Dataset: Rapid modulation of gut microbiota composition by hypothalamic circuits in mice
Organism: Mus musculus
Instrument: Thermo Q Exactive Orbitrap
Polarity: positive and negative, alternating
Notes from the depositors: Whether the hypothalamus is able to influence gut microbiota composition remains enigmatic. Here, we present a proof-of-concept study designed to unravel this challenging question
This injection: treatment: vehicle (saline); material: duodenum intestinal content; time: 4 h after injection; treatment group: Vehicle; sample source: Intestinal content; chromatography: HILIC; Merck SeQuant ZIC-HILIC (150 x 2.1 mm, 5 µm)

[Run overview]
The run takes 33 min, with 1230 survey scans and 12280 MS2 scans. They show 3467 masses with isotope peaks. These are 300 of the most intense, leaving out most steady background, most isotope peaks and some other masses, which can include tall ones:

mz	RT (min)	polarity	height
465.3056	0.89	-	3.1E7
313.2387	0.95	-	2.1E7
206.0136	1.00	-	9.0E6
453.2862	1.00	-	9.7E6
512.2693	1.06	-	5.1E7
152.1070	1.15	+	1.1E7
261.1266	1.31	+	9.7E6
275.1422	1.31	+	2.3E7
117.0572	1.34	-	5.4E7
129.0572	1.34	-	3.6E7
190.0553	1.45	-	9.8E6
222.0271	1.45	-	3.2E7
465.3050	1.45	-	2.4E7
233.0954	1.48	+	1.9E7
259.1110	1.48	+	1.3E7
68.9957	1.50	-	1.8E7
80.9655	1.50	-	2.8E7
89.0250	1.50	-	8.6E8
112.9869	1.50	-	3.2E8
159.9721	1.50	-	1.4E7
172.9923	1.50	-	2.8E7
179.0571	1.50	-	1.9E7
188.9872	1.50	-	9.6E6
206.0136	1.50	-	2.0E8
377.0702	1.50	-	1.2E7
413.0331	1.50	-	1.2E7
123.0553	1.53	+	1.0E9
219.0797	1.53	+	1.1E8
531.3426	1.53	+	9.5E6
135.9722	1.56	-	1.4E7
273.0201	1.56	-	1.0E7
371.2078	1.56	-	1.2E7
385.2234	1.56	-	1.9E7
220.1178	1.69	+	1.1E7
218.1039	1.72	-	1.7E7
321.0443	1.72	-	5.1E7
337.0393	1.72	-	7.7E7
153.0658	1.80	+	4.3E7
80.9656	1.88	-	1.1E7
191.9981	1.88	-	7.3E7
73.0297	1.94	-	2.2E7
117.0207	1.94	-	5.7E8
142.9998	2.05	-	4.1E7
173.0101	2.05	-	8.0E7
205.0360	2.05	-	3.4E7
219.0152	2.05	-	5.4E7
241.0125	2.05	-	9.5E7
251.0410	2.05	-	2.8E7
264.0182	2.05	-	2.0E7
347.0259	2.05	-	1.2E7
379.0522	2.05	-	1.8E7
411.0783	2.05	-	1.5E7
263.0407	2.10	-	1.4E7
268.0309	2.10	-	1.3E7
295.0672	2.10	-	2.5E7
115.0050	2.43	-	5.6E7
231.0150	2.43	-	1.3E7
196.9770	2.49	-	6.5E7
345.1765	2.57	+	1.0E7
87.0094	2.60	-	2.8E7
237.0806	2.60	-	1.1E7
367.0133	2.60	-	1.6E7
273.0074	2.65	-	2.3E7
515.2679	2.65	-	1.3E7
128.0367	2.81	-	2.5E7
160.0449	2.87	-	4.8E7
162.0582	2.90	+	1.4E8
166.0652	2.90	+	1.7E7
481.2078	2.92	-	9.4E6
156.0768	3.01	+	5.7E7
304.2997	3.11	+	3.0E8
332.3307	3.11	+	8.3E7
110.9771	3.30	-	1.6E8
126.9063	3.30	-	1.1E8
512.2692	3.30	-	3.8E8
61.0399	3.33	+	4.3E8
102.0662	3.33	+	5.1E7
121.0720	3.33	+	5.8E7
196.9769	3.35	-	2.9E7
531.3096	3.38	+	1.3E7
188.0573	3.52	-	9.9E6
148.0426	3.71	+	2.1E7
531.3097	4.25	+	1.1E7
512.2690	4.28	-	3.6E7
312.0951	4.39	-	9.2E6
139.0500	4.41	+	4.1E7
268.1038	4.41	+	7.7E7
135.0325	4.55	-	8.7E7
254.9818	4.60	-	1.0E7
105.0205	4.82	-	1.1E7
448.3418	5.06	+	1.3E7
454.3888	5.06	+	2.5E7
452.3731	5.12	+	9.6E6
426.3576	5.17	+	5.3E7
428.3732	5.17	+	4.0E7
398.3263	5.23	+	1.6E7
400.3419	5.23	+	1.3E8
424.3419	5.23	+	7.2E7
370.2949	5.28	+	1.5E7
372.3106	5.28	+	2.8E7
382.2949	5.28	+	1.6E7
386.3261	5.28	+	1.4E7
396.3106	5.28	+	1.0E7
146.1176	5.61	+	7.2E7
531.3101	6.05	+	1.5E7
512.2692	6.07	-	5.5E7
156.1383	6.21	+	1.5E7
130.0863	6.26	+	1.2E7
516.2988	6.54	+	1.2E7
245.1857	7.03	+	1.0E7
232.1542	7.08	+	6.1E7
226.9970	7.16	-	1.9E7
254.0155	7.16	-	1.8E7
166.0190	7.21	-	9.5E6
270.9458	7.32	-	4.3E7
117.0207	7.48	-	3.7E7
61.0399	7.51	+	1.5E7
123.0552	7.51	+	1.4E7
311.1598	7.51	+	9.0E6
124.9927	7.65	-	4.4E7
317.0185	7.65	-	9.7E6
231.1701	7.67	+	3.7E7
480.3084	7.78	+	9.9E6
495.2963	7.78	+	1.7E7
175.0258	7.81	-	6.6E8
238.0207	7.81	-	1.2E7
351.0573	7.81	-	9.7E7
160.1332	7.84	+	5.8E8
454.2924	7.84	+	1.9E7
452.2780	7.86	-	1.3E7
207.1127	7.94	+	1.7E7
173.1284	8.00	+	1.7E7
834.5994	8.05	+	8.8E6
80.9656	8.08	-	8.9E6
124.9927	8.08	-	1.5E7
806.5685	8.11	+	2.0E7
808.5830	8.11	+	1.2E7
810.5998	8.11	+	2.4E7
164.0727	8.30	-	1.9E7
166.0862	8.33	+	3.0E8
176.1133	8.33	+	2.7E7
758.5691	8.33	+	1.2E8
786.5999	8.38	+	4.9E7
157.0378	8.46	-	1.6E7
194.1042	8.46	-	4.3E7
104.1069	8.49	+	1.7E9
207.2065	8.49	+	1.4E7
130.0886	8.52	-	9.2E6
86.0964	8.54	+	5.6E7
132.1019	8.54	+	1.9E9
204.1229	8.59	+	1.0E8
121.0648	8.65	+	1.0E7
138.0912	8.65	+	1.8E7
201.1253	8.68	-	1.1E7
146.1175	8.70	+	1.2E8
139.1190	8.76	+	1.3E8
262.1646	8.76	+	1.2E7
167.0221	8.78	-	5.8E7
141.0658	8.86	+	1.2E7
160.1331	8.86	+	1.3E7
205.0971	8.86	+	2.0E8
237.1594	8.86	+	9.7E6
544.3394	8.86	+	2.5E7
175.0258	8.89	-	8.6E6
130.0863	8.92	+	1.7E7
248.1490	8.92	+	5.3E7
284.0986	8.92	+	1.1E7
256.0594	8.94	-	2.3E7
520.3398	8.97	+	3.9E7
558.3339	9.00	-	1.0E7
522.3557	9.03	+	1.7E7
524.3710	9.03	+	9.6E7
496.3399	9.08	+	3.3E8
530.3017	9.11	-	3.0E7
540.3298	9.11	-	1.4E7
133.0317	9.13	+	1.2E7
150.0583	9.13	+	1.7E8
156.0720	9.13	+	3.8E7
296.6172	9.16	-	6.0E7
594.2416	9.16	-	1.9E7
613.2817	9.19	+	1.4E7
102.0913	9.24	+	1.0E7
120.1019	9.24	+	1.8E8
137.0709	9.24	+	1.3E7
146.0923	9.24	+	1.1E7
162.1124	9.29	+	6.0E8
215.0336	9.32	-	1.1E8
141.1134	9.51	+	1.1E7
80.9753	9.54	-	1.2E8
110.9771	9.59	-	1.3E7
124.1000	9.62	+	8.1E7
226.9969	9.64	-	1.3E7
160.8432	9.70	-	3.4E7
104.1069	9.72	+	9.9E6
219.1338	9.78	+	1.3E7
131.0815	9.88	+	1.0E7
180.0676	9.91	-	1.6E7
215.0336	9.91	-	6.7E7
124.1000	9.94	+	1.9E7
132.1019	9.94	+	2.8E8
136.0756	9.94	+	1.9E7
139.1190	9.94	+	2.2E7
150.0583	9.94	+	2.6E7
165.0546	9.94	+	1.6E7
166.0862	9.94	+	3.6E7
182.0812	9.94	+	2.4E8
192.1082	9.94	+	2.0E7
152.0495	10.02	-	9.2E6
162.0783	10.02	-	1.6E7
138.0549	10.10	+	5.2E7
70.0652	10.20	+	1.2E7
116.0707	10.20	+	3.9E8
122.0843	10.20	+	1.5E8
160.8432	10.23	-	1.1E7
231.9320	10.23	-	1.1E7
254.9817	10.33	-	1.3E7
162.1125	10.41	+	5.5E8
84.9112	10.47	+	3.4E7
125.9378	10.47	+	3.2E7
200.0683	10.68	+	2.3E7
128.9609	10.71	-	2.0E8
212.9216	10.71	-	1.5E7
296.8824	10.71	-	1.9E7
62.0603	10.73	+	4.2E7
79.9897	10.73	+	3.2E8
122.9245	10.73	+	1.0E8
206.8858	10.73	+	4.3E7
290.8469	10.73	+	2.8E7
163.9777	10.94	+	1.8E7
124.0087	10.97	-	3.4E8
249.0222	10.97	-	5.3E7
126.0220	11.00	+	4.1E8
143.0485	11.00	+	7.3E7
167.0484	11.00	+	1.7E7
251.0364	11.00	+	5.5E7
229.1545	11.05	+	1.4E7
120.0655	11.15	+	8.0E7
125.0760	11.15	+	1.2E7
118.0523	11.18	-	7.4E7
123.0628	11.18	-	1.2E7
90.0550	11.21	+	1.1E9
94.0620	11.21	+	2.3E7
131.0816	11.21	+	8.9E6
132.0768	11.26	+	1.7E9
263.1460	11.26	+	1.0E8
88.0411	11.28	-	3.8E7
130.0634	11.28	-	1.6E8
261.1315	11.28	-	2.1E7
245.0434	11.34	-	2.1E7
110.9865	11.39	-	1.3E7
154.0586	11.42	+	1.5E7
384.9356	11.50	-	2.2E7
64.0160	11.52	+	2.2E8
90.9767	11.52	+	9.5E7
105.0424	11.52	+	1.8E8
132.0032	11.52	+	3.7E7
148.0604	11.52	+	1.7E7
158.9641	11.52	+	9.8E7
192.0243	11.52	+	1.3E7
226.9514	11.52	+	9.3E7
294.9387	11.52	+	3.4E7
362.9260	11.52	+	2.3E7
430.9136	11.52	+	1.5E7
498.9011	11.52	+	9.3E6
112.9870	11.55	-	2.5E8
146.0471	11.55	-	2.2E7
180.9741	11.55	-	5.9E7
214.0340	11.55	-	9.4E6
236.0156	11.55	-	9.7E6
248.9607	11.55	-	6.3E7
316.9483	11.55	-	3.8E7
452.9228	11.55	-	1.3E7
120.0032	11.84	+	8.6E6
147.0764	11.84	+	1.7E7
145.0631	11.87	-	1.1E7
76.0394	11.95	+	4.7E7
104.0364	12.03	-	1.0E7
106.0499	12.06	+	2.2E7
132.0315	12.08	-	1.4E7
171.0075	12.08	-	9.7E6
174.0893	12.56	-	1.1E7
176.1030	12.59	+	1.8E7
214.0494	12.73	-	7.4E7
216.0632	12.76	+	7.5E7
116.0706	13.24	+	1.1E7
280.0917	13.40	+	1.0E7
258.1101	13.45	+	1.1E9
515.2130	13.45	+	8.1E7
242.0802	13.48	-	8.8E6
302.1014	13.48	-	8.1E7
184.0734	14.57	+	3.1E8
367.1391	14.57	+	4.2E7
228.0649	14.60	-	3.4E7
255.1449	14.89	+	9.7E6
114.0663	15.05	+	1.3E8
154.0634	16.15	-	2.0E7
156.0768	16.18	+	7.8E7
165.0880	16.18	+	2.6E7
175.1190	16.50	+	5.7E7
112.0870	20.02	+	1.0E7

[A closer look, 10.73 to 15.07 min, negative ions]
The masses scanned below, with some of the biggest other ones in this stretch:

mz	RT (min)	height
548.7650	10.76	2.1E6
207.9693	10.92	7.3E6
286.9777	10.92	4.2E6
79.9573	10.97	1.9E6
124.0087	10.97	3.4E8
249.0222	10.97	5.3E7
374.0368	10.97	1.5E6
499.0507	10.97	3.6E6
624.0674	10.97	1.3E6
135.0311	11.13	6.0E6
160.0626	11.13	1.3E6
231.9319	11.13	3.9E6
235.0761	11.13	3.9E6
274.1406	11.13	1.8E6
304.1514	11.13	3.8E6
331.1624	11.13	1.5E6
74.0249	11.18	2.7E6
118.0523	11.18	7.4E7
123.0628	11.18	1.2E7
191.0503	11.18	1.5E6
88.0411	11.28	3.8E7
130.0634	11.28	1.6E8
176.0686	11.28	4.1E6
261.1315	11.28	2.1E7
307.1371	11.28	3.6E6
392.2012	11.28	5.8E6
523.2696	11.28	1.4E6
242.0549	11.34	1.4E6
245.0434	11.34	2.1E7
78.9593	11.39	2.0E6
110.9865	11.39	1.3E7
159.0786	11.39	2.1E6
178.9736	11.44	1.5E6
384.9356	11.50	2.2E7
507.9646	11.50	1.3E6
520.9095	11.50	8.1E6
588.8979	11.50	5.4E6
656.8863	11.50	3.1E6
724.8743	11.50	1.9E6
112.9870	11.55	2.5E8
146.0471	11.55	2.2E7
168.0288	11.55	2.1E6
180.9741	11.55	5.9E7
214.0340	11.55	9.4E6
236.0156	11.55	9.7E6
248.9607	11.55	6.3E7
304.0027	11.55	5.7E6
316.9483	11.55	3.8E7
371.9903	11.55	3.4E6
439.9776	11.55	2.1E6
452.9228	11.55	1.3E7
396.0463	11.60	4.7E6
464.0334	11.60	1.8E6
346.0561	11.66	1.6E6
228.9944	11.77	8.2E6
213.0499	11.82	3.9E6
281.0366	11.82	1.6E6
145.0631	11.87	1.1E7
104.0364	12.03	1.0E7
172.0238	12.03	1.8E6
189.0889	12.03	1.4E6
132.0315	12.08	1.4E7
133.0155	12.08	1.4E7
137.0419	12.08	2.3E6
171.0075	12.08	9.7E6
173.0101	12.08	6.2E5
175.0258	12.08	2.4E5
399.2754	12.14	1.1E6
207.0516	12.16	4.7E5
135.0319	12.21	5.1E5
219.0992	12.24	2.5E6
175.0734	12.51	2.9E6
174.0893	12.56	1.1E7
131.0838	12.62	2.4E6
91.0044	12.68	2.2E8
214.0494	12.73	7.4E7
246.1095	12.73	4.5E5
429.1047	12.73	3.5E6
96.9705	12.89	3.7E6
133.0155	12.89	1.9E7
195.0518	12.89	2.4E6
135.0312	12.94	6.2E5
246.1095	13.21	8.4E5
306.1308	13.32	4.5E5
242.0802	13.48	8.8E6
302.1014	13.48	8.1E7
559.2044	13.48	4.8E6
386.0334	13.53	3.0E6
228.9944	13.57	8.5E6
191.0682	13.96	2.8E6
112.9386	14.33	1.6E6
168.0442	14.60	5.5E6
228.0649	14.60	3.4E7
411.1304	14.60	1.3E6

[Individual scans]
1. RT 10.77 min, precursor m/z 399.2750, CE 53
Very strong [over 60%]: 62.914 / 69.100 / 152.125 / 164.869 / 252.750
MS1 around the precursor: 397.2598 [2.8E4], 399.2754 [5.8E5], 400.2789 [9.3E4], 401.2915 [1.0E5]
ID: Ion formula probably C22H39O6-. Much of the strong signal is not assigned to this ion.

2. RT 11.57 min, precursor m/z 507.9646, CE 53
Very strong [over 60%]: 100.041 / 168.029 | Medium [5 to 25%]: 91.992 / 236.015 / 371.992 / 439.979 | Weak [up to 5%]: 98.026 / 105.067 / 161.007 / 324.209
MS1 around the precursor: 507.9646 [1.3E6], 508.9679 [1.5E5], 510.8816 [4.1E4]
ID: Probably not a sample metabolite as such: salt cluster ion, C10H12NO14Na6-. (p = 0.57)

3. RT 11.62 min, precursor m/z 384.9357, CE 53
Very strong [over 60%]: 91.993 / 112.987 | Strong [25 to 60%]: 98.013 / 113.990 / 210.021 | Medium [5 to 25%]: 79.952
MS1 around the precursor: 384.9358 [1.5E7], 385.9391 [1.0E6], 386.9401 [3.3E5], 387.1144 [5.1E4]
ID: Probably not a sample metabolite as such: salt cluster ion, C6O6F9Na2-. This scan alone may not settle the call. (p = 0.94)

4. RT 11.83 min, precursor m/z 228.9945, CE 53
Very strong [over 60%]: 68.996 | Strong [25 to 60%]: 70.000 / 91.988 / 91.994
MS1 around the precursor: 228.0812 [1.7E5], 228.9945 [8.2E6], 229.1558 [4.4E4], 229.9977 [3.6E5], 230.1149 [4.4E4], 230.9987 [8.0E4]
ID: Composition C4H3F6O4-; not identified further. (p = 0.97). Likely class: Organooxygen compounds. This scan alone may not settle the call.
Peak formulas, by exact mass:
m/z 68.996 CF3-

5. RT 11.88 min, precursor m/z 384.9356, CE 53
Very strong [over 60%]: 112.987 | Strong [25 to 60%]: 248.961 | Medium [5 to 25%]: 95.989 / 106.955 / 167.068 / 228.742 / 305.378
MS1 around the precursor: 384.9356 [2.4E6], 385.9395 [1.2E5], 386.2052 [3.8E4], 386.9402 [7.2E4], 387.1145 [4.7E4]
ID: Likely inorganic or metal-containing ion. (p = 0.65)

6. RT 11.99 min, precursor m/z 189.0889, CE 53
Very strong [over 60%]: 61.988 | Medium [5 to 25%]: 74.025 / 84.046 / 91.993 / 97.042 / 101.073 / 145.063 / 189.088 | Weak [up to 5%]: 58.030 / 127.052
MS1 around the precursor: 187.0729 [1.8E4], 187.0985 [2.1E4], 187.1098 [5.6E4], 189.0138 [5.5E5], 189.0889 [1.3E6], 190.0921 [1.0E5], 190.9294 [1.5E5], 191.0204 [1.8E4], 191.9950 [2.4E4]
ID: Fragments with one fitting formula: 84.046 C4H6NO-, 74.025 C2H4NO2-. No confident formula. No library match.

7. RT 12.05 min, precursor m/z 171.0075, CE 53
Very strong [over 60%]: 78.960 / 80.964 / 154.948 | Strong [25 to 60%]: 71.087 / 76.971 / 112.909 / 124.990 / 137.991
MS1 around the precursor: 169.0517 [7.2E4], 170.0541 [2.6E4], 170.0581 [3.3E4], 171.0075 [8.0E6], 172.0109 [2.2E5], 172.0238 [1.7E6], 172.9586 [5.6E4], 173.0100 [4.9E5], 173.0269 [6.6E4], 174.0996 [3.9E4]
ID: Likely inorganic or metal-containing ion. (p = 0.65)

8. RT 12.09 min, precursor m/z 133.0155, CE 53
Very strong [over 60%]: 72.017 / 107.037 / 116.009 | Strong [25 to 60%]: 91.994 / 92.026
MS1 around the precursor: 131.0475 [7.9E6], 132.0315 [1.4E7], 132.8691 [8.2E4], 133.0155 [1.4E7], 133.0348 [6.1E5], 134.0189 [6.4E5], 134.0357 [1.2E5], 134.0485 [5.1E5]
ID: Ion formula probably C5HN4O-. This scan alone may not settle the call. Much of the strong signal is not assigned to this ion.

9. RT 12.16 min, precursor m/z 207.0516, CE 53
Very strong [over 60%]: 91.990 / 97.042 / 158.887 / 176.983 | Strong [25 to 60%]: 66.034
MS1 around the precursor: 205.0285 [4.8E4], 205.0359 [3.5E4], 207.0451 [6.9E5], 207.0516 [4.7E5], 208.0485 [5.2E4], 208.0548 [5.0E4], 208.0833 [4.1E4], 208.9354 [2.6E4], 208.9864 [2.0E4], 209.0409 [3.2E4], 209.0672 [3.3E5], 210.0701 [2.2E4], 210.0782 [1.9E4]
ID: Ion formula probably C7H11O7-. This scan alone may not settle the call. Much of the strong signal is not assigned to this ion. The spectrum may be mixed.

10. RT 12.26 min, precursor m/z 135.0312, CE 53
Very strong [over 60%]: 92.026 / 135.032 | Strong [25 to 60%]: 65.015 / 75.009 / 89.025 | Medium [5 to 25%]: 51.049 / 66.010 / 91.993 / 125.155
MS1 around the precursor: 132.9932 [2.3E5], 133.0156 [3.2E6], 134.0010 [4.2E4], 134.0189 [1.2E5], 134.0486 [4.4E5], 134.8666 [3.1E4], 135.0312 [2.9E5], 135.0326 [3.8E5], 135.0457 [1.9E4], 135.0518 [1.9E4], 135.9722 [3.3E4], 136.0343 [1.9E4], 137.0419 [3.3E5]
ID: Composition C5H3N4O-; not identified further. (p = 1.00).
Peak formulas, by exact mass:
m/z 65.015 C3HN2-
m/z 92.026 C4H2N3-
m/z 135.032 C5H3N4O- (precursor)

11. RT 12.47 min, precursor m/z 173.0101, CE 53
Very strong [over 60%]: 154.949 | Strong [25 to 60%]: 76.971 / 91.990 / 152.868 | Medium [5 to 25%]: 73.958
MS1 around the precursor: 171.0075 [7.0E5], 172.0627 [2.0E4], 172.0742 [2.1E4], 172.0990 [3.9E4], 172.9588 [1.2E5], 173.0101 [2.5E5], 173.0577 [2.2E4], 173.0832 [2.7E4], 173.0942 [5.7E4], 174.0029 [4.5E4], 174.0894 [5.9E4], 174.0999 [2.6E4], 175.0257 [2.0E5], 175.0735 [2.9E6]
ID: Likely inorganic or metal-containing ion. (p = 0.65)

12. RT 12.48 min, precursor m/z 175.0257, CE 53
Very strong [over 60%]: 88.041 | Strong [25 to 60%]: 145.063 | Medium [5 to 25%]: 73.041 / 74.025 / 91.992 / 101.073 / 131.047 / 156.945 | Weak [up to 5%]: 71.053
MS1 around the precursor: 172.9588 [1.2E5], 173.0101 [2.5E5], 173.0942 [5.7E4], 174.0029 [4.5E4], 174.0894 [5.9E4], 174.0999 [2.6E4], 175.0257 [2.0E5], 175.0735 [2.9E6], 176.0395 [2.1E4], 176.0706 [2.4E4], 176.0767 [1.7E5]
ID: No confident formula. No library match. The spectrum may be mixed.

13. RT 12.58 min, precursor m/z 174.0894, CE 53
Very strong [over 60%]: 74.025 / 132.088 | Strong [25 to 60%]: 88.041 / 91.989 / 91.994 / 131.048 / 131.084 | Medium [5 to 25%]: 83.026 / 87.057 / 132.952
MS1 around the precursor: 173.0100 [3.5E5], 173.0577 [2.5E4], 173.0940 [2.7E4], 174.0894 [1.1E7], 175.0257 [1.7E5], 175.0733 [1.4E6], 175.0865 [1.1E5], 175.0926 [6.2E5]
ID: Losses from the precursor: HNCO to 131.084, C3H9NO2 to 83.026. Fragments with one fitting formula: 74.025 C2H4NO2-. No confident formula. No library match.

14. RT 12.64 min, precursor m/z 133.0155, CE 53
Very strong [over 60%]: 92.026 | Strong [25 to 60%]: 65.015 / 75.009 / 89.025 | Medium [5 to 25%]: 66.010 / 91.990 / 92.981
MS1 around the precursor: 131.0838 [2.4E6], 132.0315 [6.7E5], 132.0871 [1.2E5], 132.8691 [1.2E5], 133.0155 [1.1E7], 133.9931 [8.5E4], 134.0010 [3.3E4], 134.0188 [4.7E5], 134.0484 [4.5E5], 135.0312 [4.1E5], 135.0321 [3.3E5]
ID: Ion formula probably C5HN4O-. Much of the strong signal is not assigned to this ion.

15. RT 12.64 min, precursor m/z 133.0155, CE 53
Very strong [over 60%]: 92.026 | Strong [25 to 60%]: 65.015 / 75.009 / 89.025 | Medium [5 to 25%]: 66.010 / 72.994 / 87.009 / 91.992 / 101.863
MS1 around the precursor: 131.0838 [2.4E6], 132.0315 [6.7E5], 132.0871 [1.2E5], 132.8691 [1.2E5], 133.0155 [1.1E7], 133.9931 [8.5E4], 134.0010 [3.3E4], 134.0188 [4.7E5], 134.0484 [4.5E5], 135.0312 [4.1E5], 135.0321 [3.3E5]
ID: Ion formula probably C5HN4O-. Much of the strong signal is not assigned to this ion.

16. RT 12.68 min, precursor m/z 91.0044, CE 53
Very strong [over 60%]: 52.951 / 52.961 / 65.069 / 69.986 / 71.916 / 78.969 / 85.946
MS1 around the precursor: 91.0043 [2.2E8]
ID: Likely inorganic or metal-containing ion. (p = 0.65)

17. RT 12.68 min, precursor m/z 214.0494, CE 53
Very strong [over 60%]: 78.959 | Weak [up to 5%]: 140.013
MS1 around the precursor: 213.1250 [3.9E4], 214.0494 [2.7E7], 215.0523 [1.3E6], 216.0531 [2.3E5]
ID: Likely glycerol-3-phosphoethanolamine, NCCOP(=O)(O)OCC(O)CO (C5H14NO6P, [M-H]-). (p = 0.74).
Peak formulas, by exact mass:
m/z 78.959 O3P- metaphosphate
Structure candidates for C5H14NO6P [M-H]-, most likely first:
glycerol-3-phosphoethanolamine, NCCOP(=O)(O)OCC(O)CO (0.74)
not listed (0.26)

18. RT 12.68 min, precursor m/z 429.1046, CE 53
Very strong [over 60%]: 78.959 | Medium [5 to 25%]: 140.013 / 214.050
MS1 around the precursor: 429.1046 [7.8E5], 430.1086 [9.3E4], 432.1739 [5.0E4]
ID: Appears at about the same time as scan 17, and the two masses fit one molecule, C5H14NO6P, as [M-H]- there and [2M-H]- here. That would make the ion C10H27N2O12P2-.
Peak formulas, by exact mass:
m/z 78.959 O3P-
m/z 214.050 C5H13NO6P-

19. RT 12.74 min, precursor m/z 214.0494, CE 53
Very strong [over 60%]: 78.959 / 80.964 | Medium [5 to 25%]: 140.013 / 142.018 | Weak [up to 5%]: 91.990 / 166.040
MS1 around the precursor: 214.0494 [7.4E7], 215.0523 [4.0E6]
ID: Ion formula probably C5H13NO6P-. (p = 0.59).
Peak formulas, by exact mass:
m/z 78.959 O3P-
m/z 140.013 C2H7NO4P-

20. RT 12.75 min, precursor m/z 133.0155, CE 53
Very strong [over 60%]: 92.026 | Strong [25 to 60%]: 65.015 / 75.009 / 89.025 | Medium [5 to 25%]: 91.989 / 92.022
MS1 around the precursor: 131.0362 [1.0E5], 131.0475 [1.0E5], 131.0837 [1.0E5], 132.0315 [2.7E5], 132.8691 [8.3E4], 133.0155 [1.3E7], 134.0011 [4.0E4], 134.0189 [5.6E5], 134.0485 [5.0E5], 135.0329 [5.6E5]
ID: Losses from the precursor: CO2 to 89.025. Fragments with one fitting formula: 75.009 C2H3O3-. No confident formula. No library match.

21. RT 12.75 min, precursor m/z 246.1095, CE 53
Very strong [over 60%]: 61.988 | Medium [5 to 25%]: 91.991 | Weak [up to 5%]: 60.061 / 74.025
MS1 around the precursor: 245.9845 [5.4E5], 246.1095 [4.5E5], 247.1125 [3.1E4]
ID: Composition C9H16N3O5-; not identified further. (p = 0.99)

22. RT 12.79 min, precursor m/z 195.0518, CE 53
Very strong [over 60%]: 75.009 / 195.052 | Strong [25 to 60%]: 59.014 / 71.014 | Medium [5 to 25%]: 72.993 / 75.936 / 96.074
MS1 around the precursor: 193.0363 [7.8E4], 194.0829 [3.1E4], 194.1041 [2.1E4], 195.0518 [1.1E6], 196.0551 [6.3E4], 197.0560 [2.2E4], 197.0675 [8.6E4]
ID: Composition C6H11O7-; not identified further. (p = 0.92).
Peak formulas, by exact mass:
m/z 59.014 C2H3O2-
m/z 71.014 C3H3O2-
m/z 72.993 C2HO3-
m/z 75.009 C2H3O3-
m/z 195.052 C6H11O7- (precursor)

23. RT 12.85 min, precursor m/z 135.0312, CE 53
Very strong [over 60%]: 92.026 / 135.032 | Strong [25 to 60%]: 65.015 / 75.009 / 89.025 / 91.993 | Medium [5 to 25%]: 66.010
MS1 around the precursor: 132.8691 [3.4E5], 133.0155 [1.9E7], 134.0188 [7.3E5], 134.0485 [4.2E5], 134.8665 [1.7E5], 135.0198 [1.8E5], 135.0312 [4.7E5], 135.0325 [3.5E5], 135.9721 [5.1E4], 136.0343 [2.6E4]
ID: Composition C5H3N4O-; not identified further. (p = 1.00).
Peak formulas, by exact mass:
m/z 65.015 C3HN2-
m/z 92.026 C4H2N3-
m/z 135.032 C5H3N4O- (precursor)

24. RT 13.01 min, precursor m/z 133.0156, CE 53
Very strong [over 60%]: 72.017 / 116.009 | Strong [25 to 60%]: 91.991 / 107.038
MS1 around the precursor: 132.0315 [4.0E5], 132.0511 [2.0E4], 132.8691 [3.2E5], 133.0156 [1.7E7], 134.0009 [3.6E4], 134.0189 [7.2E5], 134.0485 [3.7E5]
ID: Ion formula probably C5HN4O-. This scan alone may not settle the call. Much of the strong signal is not assigned to this ion.

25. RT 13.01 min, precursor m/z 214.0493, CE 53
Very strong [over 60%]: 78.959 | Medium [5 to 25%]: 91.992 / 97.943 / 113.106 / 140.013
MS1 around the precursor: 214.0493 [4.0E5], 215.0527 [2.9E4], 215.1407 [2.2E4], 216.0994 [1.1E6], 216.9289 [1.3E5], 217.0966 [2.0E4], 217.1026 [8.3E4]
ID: Likely glycerol-3-phosphoethanolamine, NCCOP(=O)(O)OCC(O)CO (C5H14NO6P, [M-H]-). (p = 0.74).
Peak formulas, by exact mass:
m/z 78.959 O3P- metaphosphate
Structure candidates for C5H14NO6P [M-H]-, most likely first:
glycerol-3-phosphoethanolamine, NCCOP(=O)(O)OCC(O)CO (0.74)
not listed (0.26)

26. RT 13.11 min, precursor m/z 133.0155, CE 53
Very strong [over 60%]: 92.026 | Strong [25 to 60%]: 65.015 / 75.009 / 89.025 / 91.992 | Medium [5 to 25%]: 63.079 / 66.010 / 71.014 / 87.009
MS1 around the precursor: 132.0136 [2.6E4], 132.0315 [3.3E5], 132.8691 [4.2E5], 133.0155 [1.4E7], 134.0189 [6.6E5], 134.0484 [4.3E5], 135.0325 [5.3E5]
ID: Ion formula probably C5HN4O-. Much of the strong signal is not assigned to this ion.

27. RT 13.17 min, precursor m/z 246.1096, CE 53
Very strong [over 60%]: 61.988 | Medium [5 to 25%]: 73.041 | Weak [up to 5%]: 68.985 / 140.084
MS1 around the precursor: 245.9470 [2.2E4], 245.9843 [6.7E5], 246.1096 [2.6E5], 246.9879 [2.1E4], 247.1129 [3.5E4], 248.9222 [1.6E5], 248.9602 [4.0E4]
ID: Composition C9H16N3O5-; not identified further. (p = 0.98).
Peak formulas, by exact mass:
m/z 73.041 C2H5N2O-
m/z 140.084 C6H10N3O-

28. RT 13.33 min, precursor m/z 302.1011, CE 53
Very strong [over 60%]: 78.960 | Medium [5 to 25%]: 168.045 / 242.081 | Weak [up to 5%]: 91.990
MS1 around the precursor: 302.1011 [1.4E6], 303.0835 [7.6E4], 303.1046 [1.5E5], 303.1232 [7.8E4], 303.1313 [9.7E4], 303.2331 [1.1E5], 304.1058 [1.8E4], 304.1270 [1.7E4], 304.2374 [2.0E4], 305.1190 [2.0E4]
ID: Tentatively Glycero-3-phosphocholine, C[N+](C)(C)CCOP(=O)([O-])OCC(O)CO (C8H20NO6P, [M+HCOO]-). (p = 0.65).
Peak formulas, by exact mass:
m/z 78.960 O3P-
Structure candidates, most likely first:
Glycero-3-phosphocholine, C[N+](C)(C)CCOP(=O)([O-])OCC(O)CO as [M+HCOO]- (0.65)
CN(C)CCOP(=O)(O)OCC(O)CO as [M+CH3COO]- (0.04)
beta-glycerylphosphocholine, C[N+](C)(C)CCOP(=O)([O-])OC(CO)CO as [M+HCOO]- (0.03)
not listed (0.28)

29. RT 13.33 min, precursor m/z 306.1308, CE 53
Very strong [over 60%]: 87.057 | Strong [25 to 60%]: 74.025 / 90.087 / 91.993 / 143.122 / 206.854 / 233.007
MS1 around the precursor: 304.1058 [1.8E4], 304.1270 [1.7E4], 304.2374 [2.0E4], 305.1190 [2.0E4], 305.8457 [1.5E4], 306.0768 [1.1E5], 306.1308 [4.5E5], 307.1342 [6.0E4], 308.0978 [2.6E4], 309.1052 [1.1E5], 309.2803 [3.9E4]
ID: Ion formula probably C11H20N3O7-. Another ion of the same compound would help confirm this. Much of the strong signal is not assigned to this ion.

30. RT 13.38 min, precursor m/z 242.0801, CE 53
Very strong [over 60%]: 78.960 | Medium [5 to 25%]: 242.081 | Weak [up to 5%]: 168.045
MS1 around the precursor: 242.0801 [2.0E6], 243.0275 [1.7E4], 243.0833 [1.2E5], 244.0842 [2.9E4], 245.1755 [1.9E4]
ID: Ion C7H17NO6P-, likely [M-H]- of C7H18NO6P; structure open. (p = 1.00). Likely class: Organic phosphoric acids and derivatives.
Peak formulas, by exact mass:
m/z 78.960 O3P-
m/z 242.081 C7H17NO6P- (precursor)

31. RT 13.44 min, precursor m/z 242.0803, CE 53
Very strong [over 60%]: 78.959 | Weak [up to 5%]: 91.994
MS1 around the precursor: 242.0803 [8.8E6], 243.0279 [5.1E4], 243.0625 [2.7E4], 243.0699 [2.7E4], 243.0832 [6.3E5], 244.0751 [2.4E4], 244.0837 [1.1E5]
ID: Ion C7H17NO6P-, likely [M-H]- of C7H18NO6P; structure open. (p = 0.92). Likely class: Organic phosphoric acids and derivatives. This scan alone may not settle the call.
Peak formulas, by exact mass:
m/z 78.959 O3P-

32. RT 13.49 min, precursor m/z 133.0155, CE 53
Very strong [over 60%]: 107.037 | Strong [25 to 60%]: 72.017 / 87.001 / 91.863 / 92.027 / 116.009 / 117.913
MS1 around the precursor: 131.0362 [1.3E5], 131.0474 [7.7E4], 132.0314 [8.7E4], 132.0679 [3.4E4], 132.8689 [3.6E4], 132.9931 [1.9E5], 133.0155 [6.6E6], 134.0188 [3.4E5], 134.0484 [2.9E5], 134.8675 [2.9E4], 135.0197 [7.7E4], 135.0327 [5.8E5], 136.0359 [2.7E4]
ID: Ion formula probably C5HN4O-. This scan alone may not settle the call. Much of the strong signal is not assigned to this ion.

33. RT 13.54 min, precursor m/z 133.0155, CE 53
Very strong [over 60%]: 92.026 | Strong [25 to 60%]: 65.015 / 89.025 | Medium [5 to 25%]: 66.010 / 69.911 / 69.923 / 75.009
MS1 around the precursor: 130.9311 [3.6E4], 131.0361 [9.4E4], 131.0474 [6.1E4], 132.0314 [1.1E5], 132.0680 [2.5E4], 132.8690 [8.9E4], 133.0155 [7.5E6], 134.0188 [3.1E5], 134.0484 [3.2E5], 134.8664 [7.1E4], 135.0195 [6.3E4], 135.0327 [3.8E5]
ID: Ion formula probably C5HN4O-. Much of the strong signal is not assigned to this ion.

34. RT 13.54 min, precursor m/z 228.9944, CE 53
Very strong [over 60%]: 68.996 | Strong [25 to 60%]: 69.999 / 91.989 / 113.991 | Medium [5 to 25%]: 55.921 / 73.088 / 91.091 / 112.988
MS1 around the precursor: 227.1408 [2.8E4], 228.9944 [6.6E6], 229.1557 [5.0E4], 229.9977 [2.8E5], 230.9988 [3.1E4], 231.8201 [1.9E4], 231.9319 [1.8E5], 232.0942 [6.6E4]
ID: Ion formula probably C4H3F6O4-. This scan alone may not settle the call.

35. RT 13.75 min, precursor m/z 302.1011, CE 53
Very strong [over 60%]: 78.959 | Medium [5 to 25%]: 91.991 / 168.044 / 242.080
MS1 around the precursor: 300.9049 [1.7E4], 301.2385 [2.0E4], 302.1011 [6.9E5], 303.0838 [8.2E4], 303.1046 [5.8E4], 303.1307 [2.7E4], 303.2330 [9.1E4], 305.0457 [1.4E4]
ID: Tentatively Glycero-3-phosphocholine, C[N+](C)(C)CCOP(=O)([O-])OCC(O)CO (C8H20NO6P, [M+HCOO]-). (p = 0.65).
Peak formulas, by exact mass:
m/z 78.959 O3P-
m/z 168.044 C4H11NO4P-
m/z 242.080 C7H17NO6P-
Structure candidates, most likely first:
Glycero-3-phosphocholine, C[N+](C)(C)CCOP(=O)([O-])OCC(O)CO as [M+HCOO]- (0.65)
CN(C)CCOP(=O)(O)OCC(O)CO as [M+CH3COO]- (0.04)
beta-glycerylphosphocholine, C[N+](C)(C)CCOP(=O)([O-])OC(CO)CO as [M+HCOO]- (0.03)
not listed (0.28)

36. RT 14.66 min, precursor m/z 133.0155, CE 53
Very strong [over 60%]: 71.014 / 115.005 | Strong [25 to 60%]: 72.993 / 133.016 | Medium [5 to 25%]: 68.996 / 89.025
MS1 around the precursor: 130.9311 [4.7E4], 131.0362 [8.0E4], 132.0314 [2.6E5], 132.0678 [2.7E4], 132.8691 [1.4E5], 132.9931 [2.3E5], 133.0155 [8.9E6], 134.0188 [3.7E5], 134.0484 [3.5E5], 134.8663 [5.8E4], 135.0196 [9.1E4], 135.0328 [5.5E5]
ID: Ion formula probably C5HN4O-. This scan alone may not settle the call.

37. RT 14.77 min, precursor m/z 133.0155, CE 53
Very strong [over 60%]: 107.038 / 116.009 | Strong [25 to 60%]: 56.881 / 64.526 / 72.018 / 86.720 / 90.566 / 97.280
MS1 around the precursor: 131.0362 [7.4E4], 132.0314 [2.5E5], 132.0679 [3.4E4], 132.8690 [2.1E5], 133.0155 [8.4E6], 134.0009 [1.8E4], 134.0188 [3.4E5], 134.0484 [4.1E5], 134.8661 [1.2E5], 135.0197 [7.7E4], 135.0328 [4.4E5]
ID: Ion formula probably C5HN4O-. This scan alone may not settle the call. Much of the strong signal is not assigned to this ion.

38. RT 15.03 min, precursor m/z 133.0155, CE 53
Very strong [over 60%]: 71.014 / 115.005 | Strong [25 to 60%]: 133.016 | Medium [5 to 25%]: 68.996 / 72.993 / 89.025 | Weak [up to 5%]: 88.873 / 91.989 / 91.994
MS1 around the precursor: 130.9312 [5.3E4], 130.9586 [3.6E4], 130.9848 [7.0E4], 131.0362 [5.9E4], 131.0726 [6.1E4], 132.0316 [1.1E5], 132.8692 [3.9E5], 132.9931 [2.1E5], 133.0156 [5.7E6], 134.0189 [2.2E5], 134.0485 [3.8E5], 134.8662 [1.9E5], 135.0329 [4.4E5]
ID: Ion formula probably C5HN4O-. This scan alone may not settle the call.

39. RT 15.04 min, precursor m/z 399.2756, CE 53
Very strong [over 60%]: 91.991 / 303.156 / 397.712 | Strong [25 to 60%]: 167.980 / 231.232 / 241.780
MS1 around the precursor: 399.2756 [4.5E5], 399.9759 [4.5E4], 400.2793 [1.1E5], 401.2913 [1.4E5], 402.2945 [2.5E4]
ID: Ion formula probably C22H39O6-. Much of the strong signal is not assigned to this ion.

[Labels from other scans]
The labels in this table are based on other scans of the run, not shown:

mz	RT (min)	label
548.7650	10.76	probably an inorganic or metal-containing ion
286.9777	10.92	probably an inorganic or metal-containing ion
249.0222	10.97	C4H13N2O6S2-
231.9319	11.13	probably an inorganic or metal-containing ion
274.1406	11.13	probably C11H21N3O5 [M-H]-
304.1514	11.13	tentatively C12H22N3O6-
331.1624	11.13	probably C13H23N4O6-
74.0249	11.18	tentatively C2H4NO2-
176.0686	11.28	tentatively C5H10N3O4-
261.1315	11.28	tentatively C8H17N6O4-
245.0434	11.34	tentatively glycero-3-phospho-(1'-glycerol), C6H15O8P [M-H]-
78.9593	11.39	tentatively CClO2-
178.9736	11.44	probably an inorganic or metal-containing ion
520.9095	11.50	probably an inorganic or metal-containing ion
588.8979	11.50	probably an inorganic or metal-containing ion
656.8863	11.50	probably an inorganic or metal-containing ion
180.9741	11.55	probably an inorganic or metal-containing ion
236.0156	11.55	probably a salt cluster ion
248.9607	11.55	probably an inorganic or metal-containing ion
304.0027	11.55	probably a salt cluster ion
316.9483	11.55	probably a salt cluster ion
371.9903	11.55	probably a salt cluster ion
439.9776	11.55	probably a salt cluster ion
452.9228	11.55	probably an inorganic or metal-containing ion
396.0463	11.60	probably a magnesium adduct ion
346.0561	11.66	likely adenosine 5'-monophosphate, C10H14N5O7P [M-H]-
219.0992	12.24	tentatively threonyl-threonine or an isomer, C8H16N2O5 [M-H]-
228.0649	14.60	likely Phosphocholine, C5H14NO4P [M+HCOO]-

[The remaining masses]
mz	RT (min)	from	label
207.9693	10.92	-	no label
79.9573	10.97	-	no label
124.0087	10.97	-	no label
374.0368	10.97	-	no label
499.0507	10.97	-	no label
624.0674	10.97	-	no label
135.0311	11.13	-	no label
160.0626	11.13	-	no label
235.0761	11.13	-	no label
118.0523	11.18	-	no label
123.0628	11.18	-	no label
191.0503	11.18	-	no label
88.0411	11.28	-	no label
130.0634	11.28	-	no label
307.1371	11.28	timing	probably [M+HCOO]- of the molecule that gives 261.1315 (tentatively C8H18N6O4)
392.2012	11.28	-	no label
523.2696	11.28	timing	probably [2M-H]- of the molecule that gives 261.1315 (tentatively C8H18N6O4)
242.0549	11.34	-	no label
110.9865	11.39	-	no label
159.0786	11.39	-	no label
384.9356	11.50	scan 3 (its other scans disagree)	probably a salt cluster ion
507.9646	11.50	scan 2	probably a salt cluster ion
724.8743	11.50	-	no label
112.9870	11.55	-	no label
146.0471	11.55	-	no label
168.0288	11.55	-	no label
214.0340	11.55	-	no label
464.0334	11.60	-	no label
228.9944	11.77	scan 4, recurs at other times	probably C4H3F6O4- (perhaps background, or a peak's tail)
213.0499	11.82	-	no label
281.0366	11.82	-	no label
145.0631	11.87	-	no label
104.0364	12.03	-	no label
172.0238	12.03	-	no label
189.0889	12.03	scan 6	no label
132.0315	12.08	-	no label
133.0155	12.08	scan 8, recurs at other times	tentatively C5HN4O- (the spectrum may be mixed) (perhaps background, or a peak's tail)
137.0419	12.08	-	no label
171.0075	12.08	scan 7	probably an inorganic or metal-containing ion
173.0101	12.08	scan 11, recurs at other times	probably an inorganic or metal-containing ion (perhaps background, or a peak's tail)
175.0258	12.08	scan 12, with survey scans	probably an isotope peak of 172.0238
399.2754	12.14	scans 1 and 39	tentatively C22H39O6- (the spectrum may be mixed)
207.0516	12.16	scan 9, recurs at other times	tentatively C7H11O7- (the spectrum may be mixed) (perhaps background, or a peak's tail)
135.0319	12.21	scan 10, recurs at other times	C5H3N4O- (perhaps background, or a peak's tail)
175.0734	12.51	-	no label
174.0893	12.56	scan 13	no label
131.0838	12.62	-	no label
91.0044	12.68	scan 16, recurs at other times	probably an inorganic or metal-containing ion (perhaps background, or a peak's tail)
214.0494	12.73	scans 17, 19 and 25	likely glycerol-3-phosphoethanolamine, C5H14NO6P [M-H]-
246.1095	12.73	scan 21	C9H16N3O5-
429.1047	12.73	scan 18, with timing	probably [2M-H]- of the molecule that gives 214.0494 (likely glycerol-3-phosphoethanolamine)
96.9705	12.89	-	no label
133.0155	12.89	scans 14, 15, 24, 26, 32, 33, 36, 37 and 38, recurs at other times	tentatively C5HN4O- (the spectrum may be mixed) (perhaps background, or a peak's tail)
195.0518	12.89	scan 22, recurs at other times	C6H11O7- (perhaps background, or a peak's tail)
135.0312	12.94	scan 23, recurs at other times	C5H3N4O- (perhaps background, or a peak's tail)
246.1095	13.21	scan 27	C9H16N3O5-
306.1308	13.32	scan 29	tentatively C11H20N3O7- (the spectrum may be mixed)
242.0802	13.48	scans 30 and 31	probably C7H18NO6P [M-H]-
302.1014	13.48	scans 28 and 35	tentatively Glycero-3-phosphocholine, C8H20NO6P [M+HCOO]-
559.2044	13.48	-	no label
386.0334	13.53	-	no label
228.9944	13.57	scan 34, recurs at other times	tentatively C4H3F6O4- (perhaps background, or a peak's tail)
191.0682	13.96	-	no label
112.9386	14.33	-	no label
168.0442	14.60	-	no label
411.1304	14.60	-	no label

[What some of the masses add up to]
- At 11.28 min, 3 masses probably come from one molecule, C8H18N6O4: 261.1315 [M-H]-, 307.1371 [M+HCOO]- and 523.2696 [2M-H]-.
- At 12.73 min, 2 masses probably come from one molecule, likely glycerol-3-phosphoethanolamine (C5H14NO6P): 214.0494 [M-H]- and 429.1047 [2M-H]-.